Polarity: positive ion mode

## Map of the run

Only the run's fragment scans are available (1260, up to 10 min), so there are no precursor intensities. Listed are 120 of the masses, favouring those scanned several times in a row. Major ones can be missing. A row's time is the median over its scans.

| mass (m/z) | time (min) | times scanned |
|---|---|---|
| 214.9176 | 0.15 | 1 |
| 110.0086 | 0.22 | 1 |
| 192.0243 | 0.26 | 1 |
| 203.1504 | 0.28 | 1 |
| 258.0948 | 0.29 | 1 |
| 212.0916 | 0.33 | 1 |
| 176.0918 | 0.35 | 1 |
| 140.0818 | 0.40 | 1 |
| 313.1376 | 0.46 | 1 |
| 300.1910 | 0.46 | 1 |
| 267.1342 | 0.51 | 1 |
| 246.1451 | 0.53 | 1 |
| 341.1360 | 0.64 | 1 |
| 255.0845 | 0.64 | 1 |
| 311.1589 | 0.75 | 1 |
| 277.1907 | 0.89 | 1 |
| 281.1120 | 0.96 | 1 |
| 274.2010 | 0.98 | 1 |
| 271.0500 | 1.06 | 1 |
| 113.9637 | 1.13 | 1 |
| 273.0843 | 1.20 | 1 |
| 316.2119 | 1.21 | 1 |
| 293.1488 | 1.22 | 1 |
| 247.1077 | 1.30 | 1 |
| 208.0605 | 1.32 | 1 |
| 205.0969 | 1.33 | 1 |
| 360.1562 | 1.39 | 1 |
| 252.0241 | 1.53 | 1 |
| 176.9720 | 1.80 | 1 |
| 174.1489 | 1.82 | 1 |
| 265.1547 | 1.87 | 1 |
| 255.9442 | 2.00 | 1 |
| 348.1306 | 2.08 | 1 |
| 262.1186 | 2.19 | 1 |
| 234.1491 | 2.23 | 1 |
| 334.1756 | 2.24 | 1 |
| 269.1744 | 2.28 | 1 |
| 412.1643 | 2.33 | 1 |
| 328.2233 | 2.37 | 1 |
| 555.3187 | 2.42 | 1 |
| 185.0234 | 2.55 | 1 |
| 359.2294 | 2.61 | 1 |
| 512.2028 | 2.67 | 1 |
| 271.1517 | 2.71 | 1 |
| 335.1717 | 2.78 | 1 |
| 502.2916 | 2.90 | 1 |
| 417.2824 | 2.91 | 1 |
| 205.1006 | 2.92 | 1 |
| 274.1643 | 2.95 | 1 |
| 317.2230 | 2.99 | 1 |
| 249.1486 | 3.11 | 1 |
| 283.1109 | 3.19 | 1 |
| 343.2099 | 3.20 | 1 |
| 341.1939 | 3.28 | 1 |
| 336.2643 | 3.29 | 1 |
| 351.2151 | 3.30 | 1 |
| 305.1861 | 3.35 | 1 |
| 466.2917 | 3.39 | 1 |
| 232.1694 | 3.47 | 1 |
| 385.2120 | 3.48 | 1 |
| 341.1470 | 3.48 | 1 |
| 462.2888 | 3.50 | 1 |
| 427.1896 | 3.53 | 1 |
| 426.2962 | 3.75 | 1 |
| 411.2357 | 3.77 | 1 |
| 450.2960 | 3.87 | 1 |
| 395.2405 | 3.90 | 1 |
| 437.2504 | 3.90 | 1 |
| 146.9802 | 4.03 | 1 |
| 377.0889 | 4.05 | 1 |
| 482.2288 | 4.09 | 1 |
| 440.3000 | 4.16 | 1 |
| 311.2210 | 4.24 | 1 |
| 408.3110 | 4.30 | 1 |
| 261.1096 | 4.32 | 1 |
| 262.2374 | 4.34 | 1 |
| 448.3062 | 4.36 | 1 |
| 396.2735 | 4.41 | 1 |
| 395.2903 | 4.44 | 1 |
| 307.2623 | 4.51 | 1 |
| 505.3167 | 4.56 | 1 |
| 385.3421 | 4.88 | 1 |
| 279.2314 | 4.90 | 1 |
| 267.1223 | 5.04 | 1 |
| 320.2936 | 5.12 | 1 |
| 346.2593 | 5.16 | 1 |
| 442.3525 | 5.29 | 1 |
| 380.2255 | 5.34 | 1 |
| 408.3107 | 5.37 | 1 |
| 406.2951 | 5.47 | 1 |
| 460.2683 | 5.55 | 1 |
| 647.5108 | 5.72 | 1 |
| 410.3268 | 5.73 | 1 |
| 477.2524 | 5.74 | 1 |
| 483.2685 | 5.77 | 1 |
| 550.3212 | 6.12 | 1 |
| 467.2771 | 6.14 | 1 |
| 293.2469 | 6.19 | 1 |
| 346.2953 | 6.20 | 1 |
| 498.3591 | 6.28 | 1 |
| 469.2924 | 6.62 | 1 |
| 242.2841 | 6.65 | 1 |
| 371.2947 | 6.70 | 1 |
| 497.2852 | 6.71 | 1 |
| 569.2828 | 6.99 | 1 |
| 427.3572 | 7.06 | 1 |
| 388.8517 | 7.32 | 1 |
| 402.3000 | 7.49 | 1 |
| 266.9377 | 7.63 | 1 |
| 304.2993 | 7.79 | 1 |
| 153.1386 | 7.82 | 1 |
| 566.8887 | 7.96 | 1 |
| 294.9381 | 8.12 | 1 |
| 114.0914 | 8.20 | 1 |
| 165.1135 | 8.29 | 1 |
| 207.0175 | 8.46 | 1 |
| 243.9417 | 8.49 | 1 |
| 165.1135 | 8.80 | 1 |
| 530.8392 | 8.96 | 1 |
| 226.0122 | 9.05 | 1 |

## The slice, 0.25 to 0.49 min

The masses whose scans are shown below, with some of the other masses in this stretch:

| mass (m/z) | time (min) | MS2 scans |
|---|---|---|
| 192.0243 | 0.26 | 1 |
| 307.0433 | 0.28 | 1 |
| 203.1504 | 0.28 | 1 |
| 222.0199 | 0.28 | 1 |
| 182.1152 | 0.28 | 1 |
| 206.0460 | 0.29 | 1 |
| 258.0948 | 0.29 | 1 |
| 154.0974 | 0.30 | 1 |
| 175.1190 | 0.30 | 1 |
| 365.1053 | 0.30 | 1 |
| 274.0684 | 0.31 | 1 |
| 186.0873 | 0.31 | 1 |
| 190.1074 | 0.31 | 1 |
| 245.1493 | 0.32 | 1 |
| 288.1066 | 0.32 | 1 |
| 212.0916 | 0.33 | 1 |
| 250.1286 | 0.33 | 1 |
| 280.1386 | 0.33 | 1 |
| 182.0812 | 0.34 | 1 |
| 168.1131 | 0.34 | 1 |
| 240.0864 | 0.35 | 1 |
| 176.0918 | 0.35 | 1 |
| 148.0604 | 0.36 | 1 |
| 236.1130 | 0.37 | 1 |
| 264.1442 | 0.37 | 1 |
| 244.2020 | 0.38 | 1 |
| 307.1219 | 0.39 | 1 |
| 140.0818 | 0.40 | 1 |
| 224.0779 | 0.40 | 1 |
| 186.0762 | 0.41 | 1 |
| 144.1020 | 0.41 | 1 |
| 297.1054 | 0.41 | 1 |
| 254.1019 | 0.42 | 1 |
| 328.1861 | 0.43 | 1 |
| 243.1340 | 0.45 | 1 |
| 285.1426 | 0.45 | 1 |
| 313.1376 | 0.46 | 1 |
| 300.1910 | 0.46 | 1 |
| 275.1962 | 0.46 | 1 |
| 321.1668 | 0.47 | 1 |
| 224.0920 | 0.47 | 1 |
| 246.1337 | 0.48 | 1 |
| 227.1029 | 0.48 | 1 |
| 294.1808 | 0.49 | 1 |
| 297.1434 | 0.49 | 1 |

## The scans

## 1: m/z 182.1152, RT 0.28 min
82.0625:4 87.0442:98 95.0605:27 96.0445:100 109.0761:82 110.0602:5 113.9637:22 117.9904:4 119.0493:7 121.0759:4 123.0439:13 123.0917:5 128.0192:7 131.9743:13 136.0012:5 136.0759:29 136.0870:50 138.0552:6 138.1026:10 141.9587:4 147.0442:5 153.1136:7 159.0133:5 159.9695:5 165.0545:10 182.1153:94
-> Tentative composition C8H17NNaO2+. A better scan would help confirm this.

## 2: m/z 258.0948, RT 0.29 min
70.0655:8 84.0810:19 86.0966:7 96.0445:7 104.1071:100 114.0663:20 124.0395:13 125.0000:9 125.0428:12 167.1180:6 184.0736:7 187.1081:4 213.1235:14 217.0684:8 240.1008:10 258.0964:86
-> The ion is C9H17NNaO6+. Another ion of the same compound would help confirm this.
Peaks: 70.0655: C4H8N+ (loss of C5H9NaO6); 84.0810: C5H10N+ (loss of C4H7NaO6); 86.0966: C5H12N+ (loss of C4H5NaO6); 96.0445: C5H6NO+; 104.1071: C5H14NO+ (loss of C4H3NaO5); 124.0395: C6H6NO2+; 217.0684: C7H14NaO6+ (loss of C2H3N); 258.0964: precursor

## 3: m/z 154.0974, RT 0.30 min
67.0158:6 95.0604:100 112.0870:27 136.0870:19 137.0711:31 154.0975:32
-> C7H11N3O, seen as [M+H]+; assigned to N-Acetylhistamine, CC(=O)NCCc1c[nH]cn1.
Peaks: 95.0604: C5H7N2+ (*CCc1c[nH]cn1); 112.0870: C5H10N3+ (loss of C2H2O); 136.0870: C7H10N3+ (loss of H2O); 137.0711: C7H9N2O+ (loss of NH3); 154.0975: precursor
Ranked candidates for C7H11N3O [M+H]+: 0.92 N-Acetylhistamine, CC(=O)NCCc1c[nH]cn1; 0.08 not listed

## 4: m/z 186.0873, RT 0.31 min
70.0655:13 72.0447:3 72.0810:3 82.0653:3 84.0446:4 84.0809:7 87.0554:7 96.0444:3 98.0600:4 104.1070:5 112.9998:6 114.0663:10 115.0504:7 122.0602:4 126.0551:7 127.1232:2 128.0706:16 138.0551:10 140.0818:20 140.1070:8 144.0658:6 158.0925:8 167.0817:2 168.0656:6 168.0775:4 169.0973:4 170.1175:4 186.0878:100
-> The ion is C7H12N3O3+.
Peaks: 70.0655: C4H8N+ (loss of C3H4N2O3); 72.0447: C3H6NO+ (loss of C4H6N2O2); 72.0810: C4H10N+ (loss of C3H2N2O3); 82.0653: C5H8N+ (loss of C2H4N2O3); 84.0446: C4H6NO+ (loss of C3H6N2O2); 84.0809: C5H10N+ (loss of C2H2N2O3); 87.0554: C3H7N2O+ (loss of C4H5NO2); 96.0444: C5H6NO+ (loss of C2H6N2O2); 98.0600: C5H8NO+ (loss of C2H4N2O2); 114.0663: C4H8N3O+ (loss of C3H4O2); 115.0504: C4H7N2O2+ (loss of C3H5NO); 126.0551: C6H8NO2+ (loss of CH4N2O); 128.0706: C6H10NO2+ (loss of CH2N2O); 140.0818: C6H10N3O+ (loss of CH2O2); 144.0658: C6H10NO3+ (loss of CH2N2); 158.0925: C6H12N3O2+ (loss of CO); 168.0775: C7H10N3O2+ (loss of H2O); 186.0878: precursor

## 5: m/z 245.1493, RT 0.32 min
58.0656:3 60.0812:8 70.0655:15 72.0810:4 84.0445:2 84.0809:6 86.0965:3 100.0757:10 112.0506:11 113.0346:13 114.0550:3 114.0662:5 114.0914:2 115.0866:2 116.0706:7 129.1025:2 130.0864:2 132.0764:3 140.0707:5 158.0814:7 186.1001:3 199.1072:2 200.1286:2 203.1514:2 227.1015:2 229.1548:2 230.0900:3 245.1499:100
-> The ion is C11H21N2O4+. Likely class: Carboxylic acids and derivatives.
Peaks: 58.0656: C3H8N+ (loss of C8H13NO4); 60.0812: C3H10N+ (loss of C8H11NO4); 70.0655: C4H8N+ (loss of C7H13NO4); 72.0810: C4H10N+ (loss of C7H11NO4); 84.0445: C4H6NO+ (loss of C7H15NO3); 84.0809: C5H10N+ (loss of C6H11NO4); 86.0965: C5H12N+ (loss of C6H9NO4); 100.0757: C5H10NO+ (loss of C6H11NO3); 113.0346: C4H5N2O2+ (loss of C7H16O2); 114.0914: C6H12NO+ (loss of C5H9NO3); 115.0866: C5H11N2O+ (loss of C6H10O3); 116.0706: C5H10NO2+ (loss of C6H11NO2); 129.1025: C6H13N2O+ (loss of C5H8O3); 130.0864: C6H12NO2+ (loss of C5H9NO2); 140.0707: C7H10NO2+ (loss of C4H11NO2); 158.0814: C7H12NO3+ (loss of C4H9NO); 199.1072: C9H15N2O3+ (loss of C2H6O); 200.1286: C10H18NO3+ (loss of CH3NO); 245.1499: precursor

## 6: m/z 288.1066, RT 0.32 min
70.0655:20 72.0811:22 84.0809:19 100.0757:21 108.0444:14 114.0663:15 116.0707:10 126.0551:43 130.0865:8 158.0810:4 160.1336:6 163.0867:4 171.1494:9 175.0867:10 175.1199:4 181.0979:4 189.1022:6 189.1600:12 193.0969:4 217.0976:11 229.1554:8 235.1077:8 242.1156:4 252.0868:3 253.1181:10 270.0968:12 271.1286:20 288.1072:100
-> C10H19NNaO7+; most likely C10H19NO7 as [M+Na]+. No structure assigned. Another ion of the same compound would help confirm this.
Peaks: 70.0655: C4H8N+; 72.0811: C4H10N+; 84.0809: C5H10N+; 100.0757: C5H10NO+ (loss of C5H9NaO6); 108.0444: C6H6NO+; 116.0707: C5H10NO2+ (loss of C5H9NaO5); 126.0551: C6H8NO2+; 130.0865: C6H12NO2+ (loss of C4H7NaO5); 158.0810: C7H12NO3+ (loss of C3H7NaO4); 160.1336: C8H18NO2+ (loss of C2HNaO5); 288.1072: precursor

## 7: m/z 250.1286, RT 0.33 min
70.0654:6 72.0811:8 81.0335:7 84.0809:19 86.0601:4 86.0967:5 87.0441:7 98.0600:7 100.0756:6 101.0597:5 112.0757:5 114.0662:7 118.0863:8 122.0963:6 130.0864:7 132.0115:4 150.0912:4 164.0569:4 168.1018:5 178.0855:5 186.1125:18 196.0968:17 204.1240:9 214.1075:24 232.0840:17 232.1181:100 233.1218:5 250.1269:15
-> C10H20NO6+; most likely C10H19NO6 as [M+H]+. No structure assigned.
Peaks: 70.0654: C4H8N+ (loss of C6H12O6); 72.0811: C4H10N+ (loss of C6H10O6); 81.0335: C5H5O+; 84.0809: C5H10N+ (loss of C5H10O6); 86.0601: C4H8NO+ (loss of C6H12O5); 86.0967: C5H12N+ (loss of C5H8O6); 87.0441: C4H7O2+ (loss of C6H13NO4); 98.0600: C5H8NO+ (loss of C5H12O5); 100.0756: C5H10NO+ (loss of C5H10O5); 101.0597: C5H9O2+ (loss of C5H11NO4); 112.0757: C6H10NO+ (loss of C4H10O5); 118.0863: C5H12NO2+ (loss of C5H8O4); 122.0963: C8H12N+; 130.0864: C6H12NO2+ (loss of C4H8O4); 150.0912: C9H12NO+; 168.1018: C9H14NO2+; 178.0855: C10H12NO2+; 186.1125: C9H16NO3+ (loss of CH2O2 + H2O); 196.0968: C10H14NO3+ (loss of 3 H2O); 204.1240: C9H18NO4+ (loss of CH2O2); 214.1075: C10H16NO4+ (loss of 2 H2O); 232.1181: C10H18NO5+ (loss of H2O); 250.1269: precursor
Ranked candidates for C10H19NO6 [M+H]+: 0.13 O=C(O)CCCCNCC(=O)C(O)C(O)CO (in silico); 0.05 O=C(O)CCCCNCC1(O)OCC(O)C1O; 0.82 not listed

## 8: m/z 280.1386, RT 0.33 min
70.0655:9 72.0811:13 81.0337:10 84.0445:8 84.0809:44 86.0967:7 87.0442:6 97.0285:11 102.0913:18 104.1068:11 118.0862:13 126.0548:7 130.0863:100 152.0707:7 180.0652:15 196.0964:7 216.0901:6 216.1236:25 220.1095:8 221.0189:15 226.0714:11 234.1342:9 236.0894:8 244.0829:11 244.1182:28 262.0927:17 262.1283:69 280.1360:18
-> C11H22NO7+; most likely C11H21NO7 as [M+H]+. No structure assigned. Likely class: Carboxylic acids and derivatives.
Peaks: 70.0655: C4H8N+; 72.0811: C4H10N+; 81.0337: C5H5O+; 84.0445: C4H6NO+ (loss of C7H16O6); 84.0809: C5H10N+ (loss of C6H12O7); 86.0967: C5H12N+ (loss of C6H10O7); 87.0442: C4H7O2+ (loss of C7H15NO5); 97.0285: C5H5O2+; 102.0913: C5H12NO+ (loss of C6H10O6); 104.1068: C5H14NO+ (loss of C6H8O6); 118.0862: C5H12NO2+ (loss of C6H10O5); 126.0548: C6H8NO2+; 130.0863: C6H12NO2+ (loss of C5H10O5); 152.0707: C8H10NO2+; 180.0652: C9H10NO3+; 196.0964: C10H14NO3+; 216.1236: C10H18NO4+ (loss of CH2O2 + H2O); 234.1342: C10H20NO5+ (loss of CH2O2); 244.1182: C11H18NO5+ (loss of 2 H2O); 262.1283: C11H20NO6+ (loss of H2O); 280.1360: precursor
Ranked candidates for C11H21NO7 [M+H]+: 0.11 N-(1-Deoxy-1-fructosyl)valine, CC(C)C(NCC1(O)OC(CO)C(O)C1O)C(=O)O; 0.08 CC(C)C(NCC(=O)C(O)C(O)C(O)CO)C(=O)O; 0.07 N-(1-deoxy-fructopyranos-1-yl)-valine betaine, CC(C)C(NCC1(O)OCC(O)C(O)C1O)C(=O)O; 0.74 not listed

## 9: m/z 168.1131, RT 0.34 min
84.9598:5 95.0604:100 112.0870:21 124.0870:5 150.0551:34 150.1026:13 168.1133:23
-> Level 2: C8H13N3O | [M+H]+ | [nH]1cnc(CCNC(=O)CC)c1.
Peaks: 95.0604: C5H7N2+ (*CCc1c[nH]cn1); 112.0870: C5H10N3+ (*NCCc1c[nH]cn1); 124.0870: C6H10N3+ (loss of C2H4O); 150.1026: C8H12N3+ (loss of H2O); 168.1133: precursor

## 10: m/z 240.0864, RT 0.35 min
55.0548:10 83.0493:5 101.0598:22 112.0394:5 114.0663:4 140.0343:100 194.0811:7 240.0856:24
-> C11H14NO5+; most likely C11H13NO5 as [M+H]+. No structure assigned. Likely class: Pyridines and derivatives.
Peaks: 55.0548: C4H7+ (loss of C7H7NO5); 83.0493: C5H7O+ (loss of C6H7NO4); 101.0598: C5H9O2+ (loss of C6H5NO3); 112.0394: C5H6NO2+ (loss of C6H8O3); 140.0343: C6H6NO3+ (loss of C5H8O2); 194.0811: C10H12NO3+ (loss of CH2O2); 240.0856: precursor

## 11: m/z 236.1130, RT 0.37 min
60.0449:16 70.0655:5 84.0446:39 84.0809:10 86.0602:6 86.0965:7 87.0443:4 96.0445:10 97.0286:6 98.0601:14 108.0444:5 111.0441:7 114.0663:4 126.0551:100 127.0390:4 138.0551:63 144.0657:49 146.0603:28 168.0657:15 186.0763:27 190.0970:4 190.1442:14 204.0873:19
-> Likely Methyl 2-acetamido-2-deoxy-glucopyranoside, COC1OC(CO)C(O)C(O)C1NC(C)=O or a close isomer (C9H17NO6, [M+H]+).
Peaks: 60.0449: C2H6NO+ (loss of C7H12O5); 70.0655: C4H8N+ (loss of C5H10O6); 84.0446: C4H6NO+ (loss of C5H12O5); 84.0809: C5H10N+ (loss of C4H8O6); 86.0602: C4H8NO+ (loss of C5H10O5); 86.0965: C5H12N+ (loss of C4H6O6); 87.0443: C4H7O2+ (loss of C5H11NO4); 96.0445: C5H6NO+; 97.0286: C5H5O2+; 98.0601: C5H8NO+ (loss of C4H10O5); 108.0444: C6H6NO+; 111.0441: C6H7O2+; 126.0551: C6H8NO2+; 127.0390: C6H7O3+; 138.0551: C7H8NO2+; 144.0657: C6H10NO3+ (loss of C3H8O3); 146.0603: C9H8NO+; 168.0657: C8H10NO3+; 186.0763: C8H12NO4+; 204.0873: C8H14NO5+ (loss of CH4O)
Ranked candidates for C9H17NO6 [M+H]+: 0.29 Methyl 2-acetamido-2-deoxy-glucopyranoside, COC1OC(CO)C(O)C(O)C1NC(C)=O; 0.04 COC1OC(CO)C(O)C(NC(C)=O)C1O; 0.03 COC1OC(C(O)CO)C(O)C1NC(C)=O; 0.64 not listed

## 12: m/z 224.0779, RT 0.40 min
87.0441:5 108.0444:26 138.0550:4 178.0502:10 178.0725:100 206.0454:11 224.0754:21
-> Tentatively N2-Carboxyethyl-guanine, O=C(O)CCNc1nc2nc[nH]c2c(=O)[nH]1 or a related isomer (C8H9N5O3, [M+H]+).
Peaks: 87.0441: C4H7O2+ (loss of C4H3N5O); 108.0444: C6H6NO+ (loss of C2H4N4O2); 178.0725: C7H8N5O+ (loss of CH2O2); 224.0754: precursor

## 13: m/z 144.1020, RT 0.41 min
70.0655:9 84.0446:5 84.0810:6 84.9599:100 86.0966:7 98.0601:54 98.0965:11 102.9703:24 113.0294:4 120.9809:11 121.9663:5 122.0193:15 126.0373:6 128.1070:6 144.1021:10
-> Tentative composition C7H14NO2+. Some main peaks are unassigned, so the spectrum may be mixed.

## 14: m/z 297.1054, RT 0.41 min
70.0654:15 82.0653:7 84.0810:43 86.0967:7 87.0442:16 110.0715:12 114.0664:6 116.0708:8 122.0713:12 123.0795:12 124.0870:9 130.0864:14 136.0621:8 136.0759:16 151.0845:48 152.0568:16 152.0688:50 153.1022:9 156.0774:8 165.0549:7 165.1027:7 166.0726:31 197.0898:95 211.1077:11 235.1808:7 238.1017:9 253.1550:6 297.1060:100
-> C11H18N2NaO6+; most likely C11H18N2O6 as [M+Na]+. No structure assigned. Likely class: Carboxylic acids and derivatives.
Peaks: 70.0654: C4H8N+; 82.0653: C5H8N+; 84.0810: C5H10N+; 86.0967: C5H12N+; 87.0442: C4H7O2+; 116.0708: C5H10NO2+ (loss of C6H8NNaO4); 130.0864: C6H12NO2+ (loss of C5H6NNaO4); 136.0759: C8H10NO+ (loss of C3H8NNaO5); 151.0845: C6H12N2NaO+ (loss of C5H6O5); 152.0688: C6H11NNaO2+ (loss of C5H7NO4); 153.1022: C8H13N2O+ (loss of C3H5NaO5); 165.0549: C9H9O3+; 165.1027: C9H13N2O+ (loss of C2H5NaO5); 197.0898: C7H14N2NaO3+ (loss of C4H4O3); 211.1077: C10H15N2O3+ (loss of CH3NaO3); 297.1060: precursor
Ranked candidates for C11H18N2O6 [M+Na]+: 0.12 CC(=O)NCCCC(NC(=O)CCC(=O)O)C(=O)O (in silico); 0.88 not listed

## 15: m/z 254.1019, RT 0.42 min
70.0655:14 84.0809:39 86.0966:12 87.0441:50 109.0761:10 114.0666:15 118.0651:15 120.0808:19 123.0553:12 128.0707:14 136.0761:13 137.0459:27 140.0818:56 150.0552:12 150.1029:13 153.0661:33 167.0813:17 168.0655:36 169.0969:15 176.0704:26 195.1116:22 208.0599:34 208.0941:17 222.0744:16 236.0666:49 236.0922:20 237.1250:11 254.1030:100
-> Tentative composition C12H16NO5+.
Peaks: 70.0655: C4H8N+ (loss of C8H8O5); 84.0809: C5H10N+ (loss of C7H6O5); 86.0966: C5H12N+ (loss of C7H4O5); 87.0441: C4H7O2+ (loss of C8H9NO3); 118.0651: C8H8N+ (loss of C4H8O5); 120.0808: C8H10N+ (loss of C4H6O5); 128.0707: C6H10NO2+ (loss of C6H6O3); 136.0761: C8H10NO+ (loss of C4H6O4); 150.0552: C8H8NO2+ (loss of C4H8O3); 168.0655: C8H10NO3+ (loss of C4H6O2); 176.0704: C10H10NO2+ (loss of C2H6O3); 208.0599: C10H10NO4+ (loss of C2H6O); 236.0922: C12H14NO4+ (loss of H2O); 254.1030: precursor

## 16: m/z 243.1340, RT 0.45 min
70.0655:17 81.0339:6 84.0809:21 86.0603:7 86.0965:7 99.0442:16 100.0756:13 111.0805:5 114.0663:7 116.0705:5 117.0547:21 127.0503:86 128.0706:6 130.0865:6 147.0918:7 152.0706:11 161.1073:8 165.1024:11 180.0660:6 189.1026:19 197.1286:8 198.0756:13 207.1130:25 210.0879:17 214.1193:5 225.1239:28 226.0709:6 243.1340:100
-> C11H19N2O4+; most likely C11H18N2O4 as [M+H]+. No structure assigned.
Peaks: 70.0655: C4H8N+ (loss of C7H11NO4); 81.0339: C5H5O+ (loss of C6H14N2O3); 84.0809: C5H10N+ (loss of C6H9NO4); 86.0603: C4H8NO+ (loss of C7H11NO3); 86.0965: C5H12N+ (loss of C6H7NO4); 99.0442: C5H7O2+ (loss of C6H12N2O2); 100.0756: C5H10NO+ (loss of C6H9NO3); 111.0805: C7H11O+ (loss of C4H8N2O3); 116.0705: C5H10NO2+ (loss of C6H9NO2); 117.0547: C5H9O3+ (loss of C6H10N2O); 127.0503: C5H7N2O2+ (loss of C6H12O2); 128.0706: C6H10NO2+ (loss of C5H9NO2); 130.0865: C6H12NO2+ (loss of C5H7NO2); 147.0918: C9H11N2+; 152.0706: C8H10NO2+ (loss of C3H9NO2); 161.1073: C10H13N2+; 165.1024: C9H13N2O+ (loss of C2H6O3); 180.0660: C9H10NO3+; 189.1026: C11H13N2O+ (loss of 3 H2O); 197.1286: C10H17N2O2+ (loss of CH2O2); 198.0756: C9H12NO4+ (loss of C2H7N); 207.1130: C11H15N2O2+ (loss of 2 H2O); 210.0879: C11H14O4+•; 225.1239: C11H17N2O3+ (loss of H2O); 243.1340: precursor

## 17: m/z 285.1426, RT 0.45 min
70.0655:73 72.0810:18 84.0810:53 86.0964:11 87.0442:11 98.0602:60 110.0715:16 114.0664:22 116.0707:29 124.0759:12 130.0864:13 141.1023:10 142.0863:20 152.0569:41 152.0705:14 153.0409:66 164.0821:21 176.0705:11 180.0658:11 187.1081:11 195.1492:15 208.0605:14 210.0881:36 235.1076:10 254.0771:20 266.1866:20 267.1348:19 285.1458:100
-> Low-mass fragments fit 142.0863 C7H12NO2+, 141.1023 C7H13N2O+, 130.0864 C6H12NO2+, 116.0707 C5H10NO2+, 98.0602 C5H8NO+, 87.0442 C4H7O2+, 86.0964 C5H12N+, 84.0810 C5H10N+, 72.0810 C4H10N+, 70.0655 C4H8N+. Possible markers: 86.0964 (leucine or isoleucine immonium), 84.0810 (lysine or pipecolate immonium), 70.0655 (proline immonium). Formula: undetermined. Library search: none.

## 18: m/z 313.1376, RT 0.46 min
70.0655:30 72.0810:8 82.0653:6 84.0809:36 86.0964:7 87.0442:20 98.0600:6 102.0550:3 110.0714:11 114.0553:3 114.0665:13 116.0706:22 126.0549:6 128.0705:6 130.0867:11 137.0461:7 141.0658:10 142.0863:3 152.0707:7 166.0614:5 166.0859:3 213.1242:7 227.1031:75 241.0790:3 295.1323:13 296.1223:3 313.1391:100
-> Tentative composition C14H21N2O6+.
Peaks: 70.0655: C4H8N+; 72.0810: C4H10N+; 82.0653: C5H8N+; 84.0809: C5H10N+; 86.0964: C5H12N+; 87.0442: C4H7O2+; 98.0600: C5H8NO+; 102.0550: C4H8NO2+; 114.0553: C5H8NO2+ (loss of C9H13NO4); 116.0706: C5H10NO2+ (loss of C9H11NO4); 126.0549: C6H8NO2+ (loss of C8H13NO4); 128.0705: C6H10NO2+ (loss of C8H11NO4); 130.0867: C6H12NO2+ (loss of C8H9NO4); 141.0658: C6H9N2O2+ (loss of C8H12O4); 142.0863: C7H12NO2+ (loss of C7H9NO4); 152.0707: C8H10NO2+ (loss of C6H11NO4); 166.0859: C9H12NO2+ (loss of C5H9NO4); 213.1242: C10H17N2O3+ (loss of C4H4O3); 227.1031: C10H15N2O4+ (loss of C4H6O2); 313.1391: precursor

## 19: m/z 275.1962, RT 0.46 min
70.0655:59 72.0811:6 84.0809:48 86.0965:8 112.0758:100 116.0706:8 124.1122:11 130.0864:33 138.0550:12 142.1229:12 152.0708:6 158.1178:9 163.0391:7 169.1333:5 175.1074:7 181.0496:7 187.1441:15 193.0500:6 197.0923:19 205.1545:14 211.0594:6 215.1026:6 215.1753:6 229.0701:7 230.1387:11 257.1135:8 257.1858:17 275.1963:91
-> C13H27N2O4+; most likely C13H26N2O4 as [M+H]+. No structure assigned. Likely class: Carboxylic acids and derivatives. A better scan would help confirm this.
Peaks: 70.0655: C4H8N+; 72.0811: C4H10N+; 84.0809: C5H10N+ (loss of C8H17NO4); 86.0965: C5H12N+ (loss of C8H15NO4); 112.0758: C6H10NO+ (loss of C7H17NO3); 116.0706: C5H10NO2+ (loss of C8H17NO2); 124.1122: C8H14N+ (loss of C5H13NO4); 130.0864: C6H12NO2+ (loss of C7H15NO2); 138.0550: C7H8NO2+; 142.1229: C8H16NO+ (loss of C5H11NO3); 158.1178: C8H16NO2+ (loss of C5H11NO2); 169.1333: C9H17N2O+ (loss of C4H10O3); 175.1074: C7H15N2O3+ (loss of C6H12O); 187.1441: C9H19N2O2+ (loss of C4H8O2); 205.1545: C9H21N2O3+ (loss of C4H6O); 215.1753: C11H23N2O2+ (loss of C2H4O2); 230.1387: C11H20NO4+ (loss of C2H7N); 257.1858: C13H25N2O3+ (loss of H2O); 275.1963: precursor

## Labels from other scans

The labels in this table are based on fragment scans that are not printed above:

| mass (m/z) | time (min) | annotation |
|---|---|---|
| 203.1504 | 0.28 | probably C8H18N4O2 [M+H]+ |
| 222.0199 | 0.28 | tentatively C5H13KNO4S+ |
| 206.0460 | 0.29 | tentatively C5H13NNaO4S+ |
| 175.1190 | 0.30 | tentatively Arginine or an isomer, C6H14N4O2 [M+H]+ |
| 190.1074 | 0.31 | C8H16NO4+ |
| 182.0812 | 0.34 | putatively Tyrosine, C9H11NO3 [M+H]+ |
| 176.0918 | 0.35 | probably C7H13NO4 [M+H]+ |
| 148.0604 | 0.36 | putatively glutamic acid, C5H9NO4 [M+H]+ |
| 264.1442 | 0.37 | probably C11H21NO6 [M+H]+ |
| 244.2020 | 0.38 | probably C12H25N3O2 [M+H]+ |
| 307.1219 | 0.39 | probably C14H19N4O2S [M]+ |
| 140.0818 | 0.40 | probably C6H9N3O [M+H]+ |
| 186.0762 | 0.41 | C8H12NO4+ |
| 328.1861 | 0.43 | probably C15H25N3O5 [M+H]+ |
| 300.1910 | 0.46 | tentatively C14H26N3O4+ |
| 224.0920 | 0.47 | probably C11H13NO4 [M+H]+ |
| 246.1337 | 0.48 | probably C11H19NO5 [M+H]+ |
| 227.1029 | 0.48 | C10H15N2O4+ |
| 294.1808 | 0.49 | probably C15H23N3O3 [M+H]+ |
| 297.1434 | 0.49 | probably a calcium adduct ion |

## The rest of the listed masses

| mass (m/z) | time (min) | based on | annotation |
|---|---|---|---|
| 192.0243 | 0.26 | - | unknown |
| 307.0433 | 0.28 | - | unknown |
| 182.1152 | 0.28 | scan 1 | tentatively C8H17NNaO2+ |
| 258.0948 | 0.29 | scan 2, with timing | probably [M+Na]+ of the molecule that gives 236.1130 (likely Methyl 2-acetamido-2-deoxy-glucopyranoside or an isomer) |
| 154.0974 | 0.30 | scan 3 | N-Acetylhistamine, C7H11N3O [M+H]+ |
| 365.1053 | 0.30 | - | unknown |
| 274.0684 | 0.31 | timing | probably [M+K]+ of the molecule that gives 236.1130 (likely Methyl 2-acetamido-2-deoxy-glucopyranoside or an isomer) |
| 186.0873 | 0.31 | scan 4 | C7H12N3O3+ |
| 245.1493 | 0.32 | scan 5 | C11H21N2O4+ |
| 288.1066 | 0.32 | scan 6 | probably C10H19NO7 [M+Na]+ |
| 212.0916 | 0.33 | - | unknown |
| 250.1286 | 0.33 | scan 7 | probably C10H19NO6 [M+H]+ |
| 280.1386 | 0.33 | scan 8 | probably C11H21NO7 [M+H]+ |
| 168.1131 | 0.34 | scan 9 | putatively CCC(=O)NCCc1c[nH]cn1, C8H13N3O [M+H]+ |
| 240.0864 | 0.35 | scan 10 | probably C11H13NO5 [M+H]+ |
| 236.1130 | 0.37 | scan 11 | likely Methyl 2-acetamido-2-deoxy-glucopyranoside or an isomer, C9H17NO6 [M+H]+ |
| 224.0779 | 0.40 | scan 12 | tentatively N2-Carboxyethyl-guanine or an isomer, C8H9N5O3 [M+H]+ |
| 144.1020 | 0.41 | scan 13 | tentatively C7H14NO2+ (the spectrum may be mixed) |
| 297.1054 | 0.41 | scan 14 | probably C11H18N2O6 [M+Na]+ |
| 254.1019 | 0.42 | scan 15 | tentatively C12H16NO5+ |
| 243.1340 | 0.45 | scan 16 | probably C11H18N2O4 [M+H]+ |
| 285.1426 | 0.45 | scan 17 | unknown |
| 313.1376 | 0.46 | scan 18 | tentatively C14H21N2O6+ |
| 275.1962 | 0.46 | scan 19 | probably C13H26N2O4 [M+H]+ |
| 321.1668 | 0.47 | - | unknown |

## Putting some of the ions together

- At 0.37 min, 3 masses probably come from one molecule, likely Methyl 2-acetamido-2-deoxy-glucopyranoside or an isomer (C9H17NO6): 236.1130 [M+H]+, 258.0948 [M+Na]+ and 274.0684 [M+K]+.